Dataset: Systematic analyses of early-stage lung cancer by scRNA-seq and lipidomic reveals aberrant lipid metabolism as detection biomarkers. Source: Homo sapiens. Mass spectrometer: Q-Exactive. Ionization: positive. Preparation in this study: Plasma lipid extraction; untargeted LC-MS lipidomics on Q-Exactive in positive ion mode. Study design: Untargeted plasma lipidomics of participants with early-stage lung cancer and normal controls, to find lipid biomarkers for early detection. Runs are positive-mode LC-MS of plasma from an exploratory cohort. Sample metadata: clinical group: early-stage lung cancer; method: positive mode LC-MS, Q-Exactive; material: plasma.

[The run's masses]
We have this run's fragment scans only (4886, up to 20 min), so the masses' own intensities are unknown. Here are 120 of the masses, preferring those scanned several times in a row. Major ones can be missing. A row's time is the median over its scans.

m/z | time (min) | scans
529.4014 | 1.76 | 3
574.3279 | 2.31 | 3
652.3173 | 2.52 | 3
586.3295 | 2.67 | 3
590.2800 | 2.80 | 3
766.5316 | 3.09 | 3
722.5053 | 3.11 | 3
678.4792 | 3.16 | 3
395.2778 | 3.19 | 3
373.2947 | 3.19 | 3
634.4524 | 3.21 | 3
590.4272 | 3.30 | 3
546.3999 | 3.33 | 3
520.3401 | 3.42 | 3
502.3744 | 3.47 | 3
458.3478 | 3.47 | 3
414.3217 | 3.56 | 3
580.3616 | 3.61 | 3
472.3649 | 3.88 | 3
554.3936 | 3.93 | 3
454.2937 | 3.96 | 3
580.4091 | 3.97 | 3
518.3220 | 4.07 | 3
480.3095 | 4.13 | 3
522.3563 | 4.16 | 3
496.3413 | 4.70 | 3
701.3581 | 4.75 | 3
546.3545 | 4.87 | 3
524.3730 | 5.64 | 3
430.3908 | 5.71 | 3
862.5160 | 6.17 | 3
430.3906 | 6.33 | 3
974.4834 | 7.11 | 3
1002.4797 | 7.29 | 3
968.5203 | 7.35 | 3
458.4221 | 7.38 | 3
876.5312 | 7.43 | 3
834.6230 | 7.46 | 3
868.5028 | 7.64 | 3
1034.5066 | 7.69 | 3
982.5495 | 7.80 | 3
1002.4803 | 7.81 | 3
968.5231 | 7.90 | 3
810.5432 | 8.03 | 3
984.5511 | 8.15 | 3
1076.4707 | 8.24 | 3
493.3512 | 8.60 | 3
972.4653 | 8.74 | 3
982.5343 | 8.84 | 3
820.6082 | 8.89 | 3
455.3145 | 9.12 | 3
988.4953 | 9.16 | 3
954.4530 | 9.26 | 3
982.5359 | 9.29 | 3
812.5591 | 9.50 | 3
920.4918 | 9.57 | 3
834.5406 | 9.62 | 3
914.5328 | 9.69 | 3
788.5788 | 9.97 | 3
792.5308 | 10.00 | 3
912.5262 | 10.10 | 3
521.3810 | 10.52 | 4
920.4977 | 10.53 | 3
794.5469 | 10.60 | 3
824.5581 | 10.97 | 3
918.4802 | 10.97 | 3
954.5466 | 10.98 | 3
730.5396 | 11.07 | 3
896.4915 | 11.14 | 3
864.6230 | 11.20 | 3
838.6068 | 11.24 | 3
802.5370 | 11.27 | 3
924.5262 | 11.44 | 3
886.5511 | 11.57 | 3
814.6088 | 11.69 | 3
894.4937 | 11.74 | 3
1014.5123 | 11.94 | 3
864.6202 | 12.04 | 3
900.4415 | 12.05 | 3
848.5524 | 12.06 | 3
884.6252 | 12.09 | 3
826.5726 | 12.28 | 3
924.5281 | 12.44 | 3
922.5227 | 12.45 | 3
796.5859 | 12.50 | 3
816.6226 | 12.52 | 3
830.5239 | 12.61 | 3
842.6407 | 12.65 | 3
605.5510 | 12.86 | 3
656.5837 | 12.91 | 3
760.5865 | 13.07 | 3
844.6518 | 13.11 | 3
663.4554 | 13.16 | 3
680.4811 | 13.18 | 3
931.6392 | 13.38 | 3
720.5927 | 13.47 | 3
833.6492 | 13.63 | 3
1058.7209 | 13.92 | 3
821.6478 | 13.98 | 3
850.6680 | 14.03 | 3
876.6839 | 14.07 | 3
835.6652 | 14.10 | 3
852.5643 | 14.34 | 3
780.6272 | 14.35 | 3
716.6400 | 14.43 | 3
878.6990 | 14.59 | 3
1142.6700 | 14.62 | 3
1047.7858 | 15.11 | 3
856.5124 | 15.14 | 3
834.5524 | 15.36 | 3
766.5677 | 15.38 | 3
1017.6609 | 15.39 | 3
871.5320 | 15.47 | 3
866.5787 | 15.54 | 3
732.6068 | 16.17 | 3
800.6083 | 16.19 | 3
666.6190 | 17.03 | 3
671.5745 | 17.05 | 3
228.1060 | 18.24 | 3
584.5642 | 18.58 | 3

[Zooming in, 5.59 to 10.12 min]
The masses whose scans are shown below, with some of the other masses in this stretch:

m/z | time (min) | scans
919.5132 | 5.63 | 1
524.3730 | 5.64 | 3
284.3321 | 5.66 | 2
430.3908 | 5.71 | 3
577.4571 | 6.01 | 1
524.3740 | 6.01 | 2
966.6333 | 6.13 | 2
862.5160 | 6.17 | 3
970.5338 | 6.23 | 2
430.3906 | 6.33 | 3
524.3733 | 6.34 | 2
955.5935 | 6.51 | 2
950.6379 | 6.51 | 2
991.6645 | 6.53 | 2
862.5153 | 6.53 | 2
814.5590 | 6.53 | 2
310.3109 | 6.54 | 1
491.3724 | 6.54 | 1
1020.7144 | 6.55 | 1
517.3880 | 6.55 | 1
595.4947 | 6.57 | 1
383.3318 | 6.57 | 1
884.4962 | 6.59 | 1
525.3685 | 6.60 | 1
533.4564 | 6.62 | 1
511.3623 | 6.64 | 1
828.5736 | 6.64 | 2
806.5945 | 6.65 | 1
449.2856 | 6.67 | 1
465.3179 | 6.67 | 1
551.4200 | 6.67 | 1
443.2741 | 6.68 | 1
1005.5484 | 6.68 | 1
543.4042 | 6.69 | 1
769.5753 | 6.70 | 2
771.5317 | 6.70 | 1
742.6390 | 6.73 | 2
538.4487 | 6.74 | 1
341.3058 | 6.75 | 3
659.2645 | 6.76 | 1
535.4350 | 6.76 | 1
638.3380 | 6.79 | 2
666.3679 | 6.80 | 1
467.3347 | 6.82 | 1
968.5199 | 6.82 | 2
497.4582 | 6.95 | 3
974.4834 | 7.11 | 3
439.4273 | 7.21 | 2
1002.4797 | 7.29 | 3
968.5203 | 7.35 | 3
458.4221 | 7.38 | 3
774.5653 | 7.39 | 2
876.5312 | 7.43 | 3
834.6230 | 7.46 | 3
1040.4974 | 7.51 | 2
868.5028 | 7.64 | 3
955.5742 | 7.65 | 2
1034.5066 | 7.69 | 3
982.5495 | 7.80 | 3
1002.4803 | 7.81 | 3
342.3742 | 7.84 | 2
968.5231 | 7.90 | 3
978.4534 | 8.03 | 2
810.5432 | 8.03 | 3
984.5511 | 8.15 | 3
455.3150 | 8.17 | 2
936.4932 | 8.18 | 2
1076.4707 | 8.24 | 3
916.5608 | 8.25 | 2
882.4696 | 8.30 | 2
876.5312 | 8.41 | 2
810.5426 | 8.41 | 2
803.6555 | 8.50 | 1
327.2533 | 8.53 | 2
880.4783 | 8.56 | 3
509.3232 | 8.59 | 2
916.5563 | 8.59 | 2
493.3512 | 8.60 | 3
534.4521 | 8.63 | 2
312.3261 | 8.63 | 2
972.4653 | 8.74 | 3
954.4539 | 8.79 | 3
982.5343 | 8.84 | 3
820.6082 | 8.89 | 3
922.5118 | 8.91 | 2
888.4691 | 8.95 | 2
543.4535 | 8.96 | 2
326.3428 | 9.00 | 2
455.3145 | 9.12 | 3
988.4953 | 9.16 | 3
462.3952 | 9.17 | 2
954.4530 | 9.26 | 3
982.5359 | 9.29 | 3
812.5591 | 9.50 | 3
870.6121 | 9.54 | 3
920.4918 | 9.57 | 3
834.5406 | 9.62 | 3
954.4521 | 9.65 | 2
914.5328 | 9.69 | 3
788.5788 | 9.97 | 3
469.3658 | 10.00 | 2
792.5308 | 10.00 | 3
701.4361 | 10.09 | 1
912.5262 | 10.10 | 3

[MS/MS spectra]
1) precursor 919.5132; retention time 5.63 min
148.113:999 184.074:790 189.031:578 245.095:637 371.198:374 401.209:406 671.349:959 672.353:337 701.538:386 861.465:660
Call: Fragments with one fitting formula: 148.113 C10H14N+. No formula scored well. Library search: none.

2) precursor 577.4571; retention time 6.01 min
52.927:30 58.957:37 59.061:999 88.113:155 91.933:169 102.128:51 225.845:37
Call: Fragments with one fitting formula: 102.128 C6H16N+, 88.113 C5H14N+, 59.061 C2H7N2+. Ranked ion formulas (unconfirmed): C34H61N2O5+, score 0.15. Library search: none.

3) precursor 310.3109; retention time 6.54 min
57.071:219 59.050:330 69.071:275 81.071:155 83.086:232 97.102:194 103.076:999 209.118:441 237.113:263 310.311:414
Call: Tentative composition C20H40NO+.

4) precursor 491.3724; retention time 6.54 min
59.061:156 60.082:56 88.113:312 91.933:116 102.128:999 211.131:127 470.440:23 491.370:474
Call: Fragments with one fitting formula: 102.128 C6H16N+, 88.113 C5H14N+, 60.082 C3H10N+, 59.061 C2H7N2+. No formula scored well. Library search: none.

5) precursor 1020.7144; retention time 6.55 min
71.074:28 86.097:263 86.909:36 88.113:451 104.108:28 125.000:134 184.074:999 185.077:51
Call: Fragments with one fitting formula: 88.113 C5H14N+, 86.097 C5H12N+. No formula scored well. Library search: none.

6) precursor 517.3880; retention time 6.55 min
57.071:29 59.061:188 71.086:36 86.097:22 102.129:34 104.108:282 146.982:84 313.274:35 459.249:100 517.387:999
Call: Fragments with one fitting formula: 104.108 C5H14NO+, 102.129 C6H16N+, 86.097 C5H12N+, 71.086 C5H11+, 59.061 C2H7N2+, 57.071 C4H9+. No formula scored well. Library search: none.

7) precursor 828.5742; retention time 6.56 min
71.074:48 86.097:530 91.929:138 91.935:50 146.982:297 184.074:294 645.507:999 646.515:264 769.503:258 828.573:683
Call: Tentatively the lipid PC 35:1;O2 (C43H84NO10P, [M+Na]+). Estimated probability 0.58.
Peak assignments: 86.097 = C5H12N+ | 146.982 = C2H5NaO4P+ | 769.503 = C40H75NaO10P+ (loss of C3H9N) | 828.573 = C43H84NNaO10P+ precursor

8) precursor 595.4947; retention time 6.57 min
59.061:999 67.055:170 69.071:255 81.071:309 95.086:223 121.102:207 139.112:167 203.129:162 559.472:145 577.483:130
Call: Tentative composition C36H67O6+. Estimated probability 0.88.
Peak assignments: 67.055 = C5H7+ | 69.071 = C5H9+ | 81.071 = C6H9+ | 95.086 = C7H11+ | 121.102 = C9H13+ | 139.112 = C9H15O+ | 203.129 = C10H19O4+ | 559.472 = C36H63O4+ (loss of 2 H2O) | 577.483 = C36H65O5+ (loss of H2O)

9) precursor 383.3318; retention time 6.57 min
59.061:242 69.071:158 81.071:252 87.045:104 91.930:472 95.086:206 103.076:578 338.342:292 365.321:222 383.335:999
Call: Tentative composition C27H43O+.

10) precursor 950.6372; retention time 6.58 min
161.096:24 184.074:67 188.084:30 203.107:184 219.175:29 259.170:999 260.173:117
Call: Tentative composition C56H88NO11+. Estimated probability 0.51.
Peak assignments: 203.107 = C13H15O2+ | 259.170 = C17H23O2+

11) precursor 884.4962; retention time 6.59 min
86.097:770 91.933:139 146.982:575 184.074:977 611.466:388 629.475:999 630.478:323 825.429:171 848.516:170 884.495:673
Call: Losses from the precursor: C3H9N to 825.429. Fragments with one fitting formula: 86.097 C5H12N+. No formula scored well. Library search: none.

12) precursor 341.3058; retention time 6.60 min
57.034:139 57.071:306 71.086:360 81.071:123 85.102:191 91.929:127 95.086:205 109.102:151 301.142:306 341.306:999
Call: Tentative composition C21H41O3+. Estimated probability 0.79.
Peak assignments: 57.034 = C3H5O+ | 57.071 = C4H9+ | 71.086 = C5H11+ | 81.071 = C6H9+ | 85.102 = C6H13+ | 95.086 = C7H11+ | 109.102 = C8H13+ | 341.306 = C21H41O3+ precursor

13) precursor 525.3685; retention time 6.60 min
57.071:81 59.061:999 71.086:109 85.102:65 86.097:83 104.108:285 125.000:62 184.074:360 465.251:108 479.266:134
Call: Fragments with one fitting formula: 104.108 C5H14NO+, 86.097 C5H12N+, 85.102 C6H13+, 71.086 C5H11+, 59.061 C2H7N2+, 57.071 C4H9+. Ranked ion formulas (unconfirmed): C32H49N2O4+, score 0.11. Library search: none.

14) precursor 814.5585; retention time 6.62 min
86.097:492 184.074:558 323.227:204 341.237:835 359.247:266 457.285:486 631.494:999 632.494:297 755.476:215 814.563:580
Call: Tentatively the lipid PC 34:1;O2 (C42H82NO10P, [M+Na]+). Estimated probability 0.53.
Peak assignments: 86.097 = C5H12N+ | 323.227 = C22H29NO+• | 359.247 = C19H35O6+ | 814.563 = C42H82NNaO10P+ precursor

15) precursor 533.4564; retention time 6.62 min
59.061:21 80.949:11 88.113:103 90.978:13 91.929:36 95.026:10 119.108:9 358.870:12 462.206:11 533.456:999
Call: Ion formula C32H62NaO4+; adduct and structure open. This ion alone may not settle the call.

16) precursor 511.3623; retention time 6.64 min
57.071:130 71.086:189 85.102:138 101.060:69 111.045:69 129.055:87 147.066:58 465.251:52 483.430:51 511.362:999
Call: Fragments with one fitting formula: 85.102 C6H13+, 71.086 C5H11+, 57.071 C4H9+. Ranked ion formulas (unconfirmed): C29H51O7+, score 0.36. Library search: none.

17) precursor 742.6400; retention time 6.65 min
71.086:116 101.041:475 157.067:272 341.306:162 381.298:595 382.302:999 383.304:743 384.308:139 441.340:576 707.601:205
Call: Fragments with one fitting formula: 71.086 C5H11+. No formula scored well. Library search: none.

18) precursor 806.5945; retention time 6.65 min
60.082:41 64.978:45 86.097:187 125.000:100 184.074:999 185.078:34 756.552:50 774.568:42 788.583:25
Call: Tentatively the lipid PC 35:1;O2 (C43H84NO10P, [M+H]+). Estimated probability 0.57.
Peak assignments: 60.082 = C3H10N+ | 86.097 = C5H12N+ | 125.000 = C2H6O4P+ | 184.074 = C5H15NO4P+ | 774.568 = C42H81NO9P+ (loss of CH4O)

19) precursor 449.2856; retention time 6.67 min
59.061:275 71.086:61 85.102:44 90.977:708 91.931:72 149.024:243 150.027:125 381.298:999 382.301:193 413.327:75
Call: Fragments with one fitting formula: 71.086 C5H11+, 59.061 C2H7N2+. No formula scored well. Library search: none.

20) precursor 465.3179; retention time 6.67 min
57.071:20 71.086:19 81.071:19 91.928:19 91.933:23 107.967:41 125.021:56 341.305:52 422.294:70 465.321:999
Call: Tentative composition C25H46NaO6+. Estimated probability 0.79. Likely class: Glycerolipids. A better scan would help confirm this.
Peak assignments: 57.071 = C4H9+ | 71.086 = C5H11+ | 81.071 = C6H9+ | 125.021 = C4H6NaO3+ | 341.305 = C21H41O3+ (loss of C4H5NaO3) | 465.321 = C25H46NaO6+ precursor

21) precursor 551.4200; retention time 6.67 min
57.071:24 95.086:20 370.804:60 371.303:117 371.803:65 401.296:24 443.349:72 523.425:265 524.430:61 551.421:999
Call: Tentative composition C28H60N2O6P+. A better scan would help confirm this.

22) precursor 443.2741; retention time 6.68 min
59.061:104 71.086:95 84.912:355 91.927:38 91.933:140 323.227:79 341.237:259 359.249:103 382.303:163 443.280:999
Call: Fragments with one fitting formula: 71.086 C5H11+, 59.061 C2H7N2+. No formula scored well. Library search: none.

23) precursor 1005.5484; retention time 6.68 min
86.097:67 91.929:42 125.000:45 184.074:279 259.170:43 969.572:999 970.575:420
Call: Losses from the precursor: HCl to 969.572. Fragments with one fitting formula: 86.097 C5H12N+. No formula scored well. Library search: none.

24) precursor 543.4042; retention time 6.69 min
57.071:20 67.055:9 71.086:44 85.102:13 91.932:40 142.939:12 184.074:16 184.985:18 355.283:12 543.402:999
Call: Fragments with one fitting formula: 85.102 C6H13+, 71.086 C5H11+, 67.055 C5H7+, 57.071 C4H9+. No formula scored well. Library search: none.

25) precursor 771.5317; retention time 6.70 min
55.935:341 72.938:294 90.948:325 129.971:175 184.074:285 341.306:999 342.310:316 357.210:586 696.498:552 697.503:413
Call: No formula scored well. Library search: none.

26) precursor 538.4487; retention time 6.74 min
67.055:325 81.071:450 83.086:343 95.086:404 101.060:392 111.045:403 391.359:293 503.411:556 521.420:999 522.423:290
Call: Ion C32H60NO5+, likely [M+NH4]+ of C32H56O5; structure open. A better scan would help confirm this. Estimated probability 0.70.
Peak assignments: 67.055 = C5H7+ | 81.071 = C6H9+ | 83.086 = C6H11+ | 95.086 = C7H11+ | 101.060 = C5H9O2+ | 111.045 = C6H7O2+ | 391.359 = C26H47O2+ (loss of C6H13NO3) | 503.411 = C32H55O4+ (loss of H2O + NH3) | 521.420 = C32H57O5+ (loss of NH3)

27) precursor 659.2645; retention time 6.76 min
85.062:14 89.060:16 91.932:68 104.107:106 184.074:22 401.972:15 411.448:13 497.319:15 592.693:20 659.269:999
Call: Fragments with one fitting formula: 104.107 C5H14NO+, 89.060 C4H9O2+. No formula scored well. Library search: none.

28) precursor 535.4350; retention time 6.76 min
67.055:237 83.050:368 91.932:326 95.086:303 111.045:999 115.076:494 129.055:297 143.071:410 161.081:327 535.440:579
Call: Fragments with one fitting formula: 95.086 C7H11+, 67.055 C5H7+. No formula scored well. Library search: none.

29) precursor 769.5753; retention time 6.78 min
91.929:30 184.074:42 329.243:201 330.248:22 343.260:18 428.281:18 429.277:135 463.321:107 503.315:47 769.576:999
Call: Tentative composition C42H83NaO8P+. This ion alone may not settle the call. Estimated probability 0.57.

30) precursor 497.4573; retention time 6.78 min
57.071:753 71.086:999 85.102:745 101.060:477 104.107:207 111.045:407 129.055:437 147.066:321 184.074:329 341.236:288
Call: Fragments with one fitting formula: 104.107 C5H14NO+, 85.102 C6H13+, 71.086 C5H11+, 57.071 C4H9+. No formula scored well. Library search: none.

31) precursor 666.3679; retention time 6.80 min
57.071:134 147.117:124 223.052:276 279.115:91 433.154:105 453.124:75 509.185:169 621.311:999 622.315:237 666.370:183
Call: Losses from the precursor: C2H7N to 621.311. Fragments with one fitting formula: 57.071 C4H9+. No formula scored well. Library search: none.

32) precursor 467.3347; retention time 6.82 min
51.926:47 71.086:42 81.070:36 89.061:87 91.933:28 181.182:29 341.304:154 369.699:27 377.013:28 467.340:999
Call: Fragments with one fitting formula: 89.061 C4H9O2+, 81.070 C6H9+, 71.086 C5H11+. No formula scored well. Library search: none.

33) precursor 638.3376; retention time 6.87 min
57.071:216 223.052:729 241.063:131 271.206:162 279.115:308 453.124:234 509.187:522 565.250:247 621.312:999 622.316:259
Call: Tentatively CC(C)(C)c1ccc(OP2OCC3(CO2)COP(=O)(Oc2ccc(C(C)(C)C)cc2C(C)(C)C)OC3)c(C(C)(C)C)c1 (C33H50O7P2, [M+NH4]+). Estimated probability 0.55.
Chance of each structure for C33H50O7P2 [M+NH4]+: CC(C)(C)c1ccc(OP2OCC3(CO2)COP(=O)(Oc2ccc(C(C)(C)C)cc2C(C)(C)C)OC3)c(C(C)(C)C)c1 (55%) | something else (45%)
Peak assignments: 57.071 = C4H9+ | 241.063 = C11H14O4P+ | 271.206 = C19H27O+ | 453.124 = C21H27O7P2+ (loss of C12H27N) | 509.187 = C25H35O7P2+ (loss of C8H19N) | 565.250 = C29H43O7P2+ (loss of C4H11N) | 621.312 = C33H51O7P2+ (loss of NH3)

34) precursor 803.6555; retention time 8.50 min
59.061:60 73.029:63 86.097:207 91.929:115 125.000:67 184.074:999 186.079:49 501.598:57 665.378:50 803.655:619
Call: Fragments with one fitting formula: 86.097 C5H12N+, 73.029 C3H5O2+, 59.061 C2H7N2+. No formula scored well. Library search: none.

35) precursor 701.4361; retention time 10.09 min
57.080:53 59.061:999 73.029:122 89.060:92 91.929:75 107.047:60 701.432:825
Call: Fragments with one fitting formula: 89.060 C4H9O2+, 73.029 C3H5O2+, 59.061 C2H7N2+. No formula scored well. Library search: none.

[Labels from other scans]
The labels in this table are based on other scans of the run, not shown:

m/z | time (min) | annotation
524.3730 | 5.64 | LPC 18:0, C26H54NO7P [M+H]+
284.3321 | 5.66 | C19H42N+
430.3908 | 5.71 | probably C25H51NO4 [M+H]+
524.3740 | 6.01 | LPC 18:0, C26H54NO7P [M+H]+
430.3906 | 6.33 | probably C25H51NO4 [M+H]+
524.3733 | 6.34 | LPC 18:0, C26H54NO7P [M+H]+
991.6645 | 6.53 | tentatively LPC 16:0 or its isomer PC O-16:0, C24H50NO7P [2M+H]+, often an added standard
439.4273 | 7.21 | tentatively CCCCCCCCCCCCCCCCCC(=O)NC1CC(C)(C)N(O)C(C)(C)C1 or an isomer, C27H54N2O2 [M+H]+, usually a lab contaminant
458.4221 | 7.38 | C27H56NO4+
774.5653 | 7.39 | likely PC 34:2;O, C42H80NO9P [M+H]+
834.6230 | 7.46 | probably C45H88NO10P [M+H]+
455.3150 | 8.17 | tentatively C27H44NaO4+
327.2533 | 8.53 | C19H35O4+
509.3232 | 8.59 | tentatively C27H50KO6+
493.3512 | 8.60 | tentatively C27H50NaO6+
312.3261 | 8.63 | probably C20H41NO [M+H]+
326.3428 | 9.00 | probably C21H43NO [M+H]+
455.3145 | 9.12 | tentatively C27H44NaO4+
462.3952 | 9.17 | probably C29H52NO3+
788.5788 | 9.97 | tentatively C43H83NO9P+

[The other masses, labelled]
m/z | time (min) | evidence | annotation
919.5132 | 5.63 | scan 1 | unknown
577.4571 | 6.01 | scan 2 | unknown
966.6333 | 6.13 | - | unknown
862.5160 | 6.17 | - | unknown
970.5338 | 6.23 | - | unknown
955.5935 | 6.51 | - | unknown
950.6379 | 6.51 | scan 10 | tentatively C56H88NO11+
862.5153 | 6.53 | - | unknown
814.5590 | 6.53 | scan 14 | tentatively PC 34:1;O2, C42H82NO10P [M+Na]+
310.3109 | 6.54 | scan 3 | tentatively C20H40NO+
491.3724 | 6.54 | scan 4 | unknown
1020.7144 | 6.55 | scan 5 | unknown
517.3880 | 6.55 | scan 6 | unknown
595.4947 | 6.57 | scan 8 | tentatively C36H67O6+
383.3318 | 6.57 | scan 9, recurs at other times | tentatively C27H43O+ (perhaps background, or a peak's tail)
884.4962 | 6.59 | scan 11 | unknown
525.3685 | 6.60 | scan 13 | unknown
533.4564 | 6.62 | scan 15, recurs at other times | probably C32H62NaO4+ (perhaps background, or a peak's tail)
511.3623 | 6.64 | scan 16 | unknown
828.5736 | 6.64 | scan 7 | tentatively PC 35:1;O2, C43H84NO10P [M+Na]+
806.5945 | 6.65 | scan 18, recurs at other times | tentatively PC 35:1;O2, C43H84NO10P [M+H]+ (perhaps background, or a peak's tail)
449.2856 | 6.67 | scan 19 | unknown
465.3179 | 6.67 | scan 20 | tentatively C25H46NaO6+
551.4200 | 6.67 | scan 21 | tentatively C28H60N2O6P+
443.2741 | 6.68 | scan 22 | unknown
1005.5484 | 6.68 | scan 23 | unknown
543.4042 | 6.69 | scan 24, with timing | probably [M+Na]+ of the molecule that gives 538.4487 (C32H56O5)
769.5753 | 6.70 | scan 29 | tentatively C42H83NaO8P+
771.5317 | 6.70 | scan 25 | unknown
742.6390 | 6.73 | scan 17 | unknown
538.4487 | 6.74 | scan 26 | probably C32H56O5 [M+NH4]+
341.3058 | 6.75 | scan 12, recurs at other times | tentatively C21H41O3+ (perhaps background, or a peak's tail)
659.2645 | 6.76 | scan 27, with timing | probably [M+K]+ of the molecule that gives 638.3380 (C33H50O7P2), usually a lab contaminant
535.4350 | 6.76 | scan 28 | unknown
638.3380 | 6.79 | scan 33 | tentatively CC(C)(C)c1ccc(OP2OCC3(CO2)COP(=O)(Oc2ccc(C(C)(C)C)cc2C(C)(C)C)OC3)c(C(C)(C)C)c1, C33H50O7P2 [M+NH4]+, usually a lab contaminant
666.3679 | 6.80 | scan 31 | unknown
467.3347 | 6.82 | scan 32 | unknown
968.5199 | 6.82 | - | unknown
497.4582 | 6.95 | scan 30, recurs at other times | unknown (perhaps background, or a peak's tail)
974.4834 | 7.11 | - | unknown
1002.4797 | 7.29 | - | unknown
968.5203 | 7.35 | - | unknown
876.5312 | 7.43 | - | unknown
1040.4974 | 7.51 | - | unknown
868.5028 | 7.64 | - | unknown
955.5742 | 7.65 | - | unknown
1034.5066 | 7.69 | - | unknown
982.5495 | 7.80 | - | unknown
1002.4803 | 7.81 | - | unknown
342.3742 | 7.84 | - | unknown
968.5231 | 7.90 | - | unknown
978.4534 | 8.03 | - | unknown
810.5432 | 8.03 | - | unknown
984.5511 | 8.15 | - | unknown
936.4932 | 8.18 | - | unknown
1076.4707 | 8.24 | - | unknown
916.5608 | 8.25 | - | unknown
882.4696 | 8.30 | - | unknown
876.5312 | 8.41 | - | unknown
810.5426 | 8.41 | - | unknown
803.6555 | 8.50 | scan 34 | unknown
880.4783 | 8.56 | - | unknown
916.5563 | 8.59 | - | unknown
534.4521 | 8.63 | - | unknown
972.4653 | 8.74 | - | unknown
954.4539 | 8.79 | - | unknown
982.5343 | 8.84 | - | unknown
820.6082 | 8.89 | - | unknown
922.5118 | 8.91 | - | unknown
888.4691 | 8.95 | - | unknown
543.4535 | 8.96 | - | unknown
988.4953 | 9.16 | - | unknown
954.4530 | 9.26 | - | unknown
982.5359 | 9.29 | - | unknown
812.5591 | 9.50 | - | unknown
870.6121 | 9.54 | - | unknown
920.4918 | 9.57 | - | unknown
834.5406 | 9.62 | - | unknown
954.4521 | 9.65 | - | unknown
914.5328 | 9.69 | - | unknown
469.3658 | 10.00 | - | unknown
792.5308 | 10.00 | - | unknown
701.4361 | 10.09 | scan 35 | unknown
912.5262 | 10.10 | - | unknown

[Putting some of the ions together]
- At 6.74 min, 2 masses probably come from one molecule, C32H56O5: 538.4487 [M+NH4]+ and 543.4042 [M+Na]+.
- At 6.79 min, 2 masses probably come from one molecule, tentatively CC(C)(C)c1ccc(OP2OCC3(CO2)COP(=O)(Oc2ccc(C(C)(C)C)cc2C(C)(C)C)OC3)c(C(C)(C)C)c1 (C33H50O7P2), usually a lab contaminant: 638.3380 [M+NH4]+ and 659.2645 [M+K]+.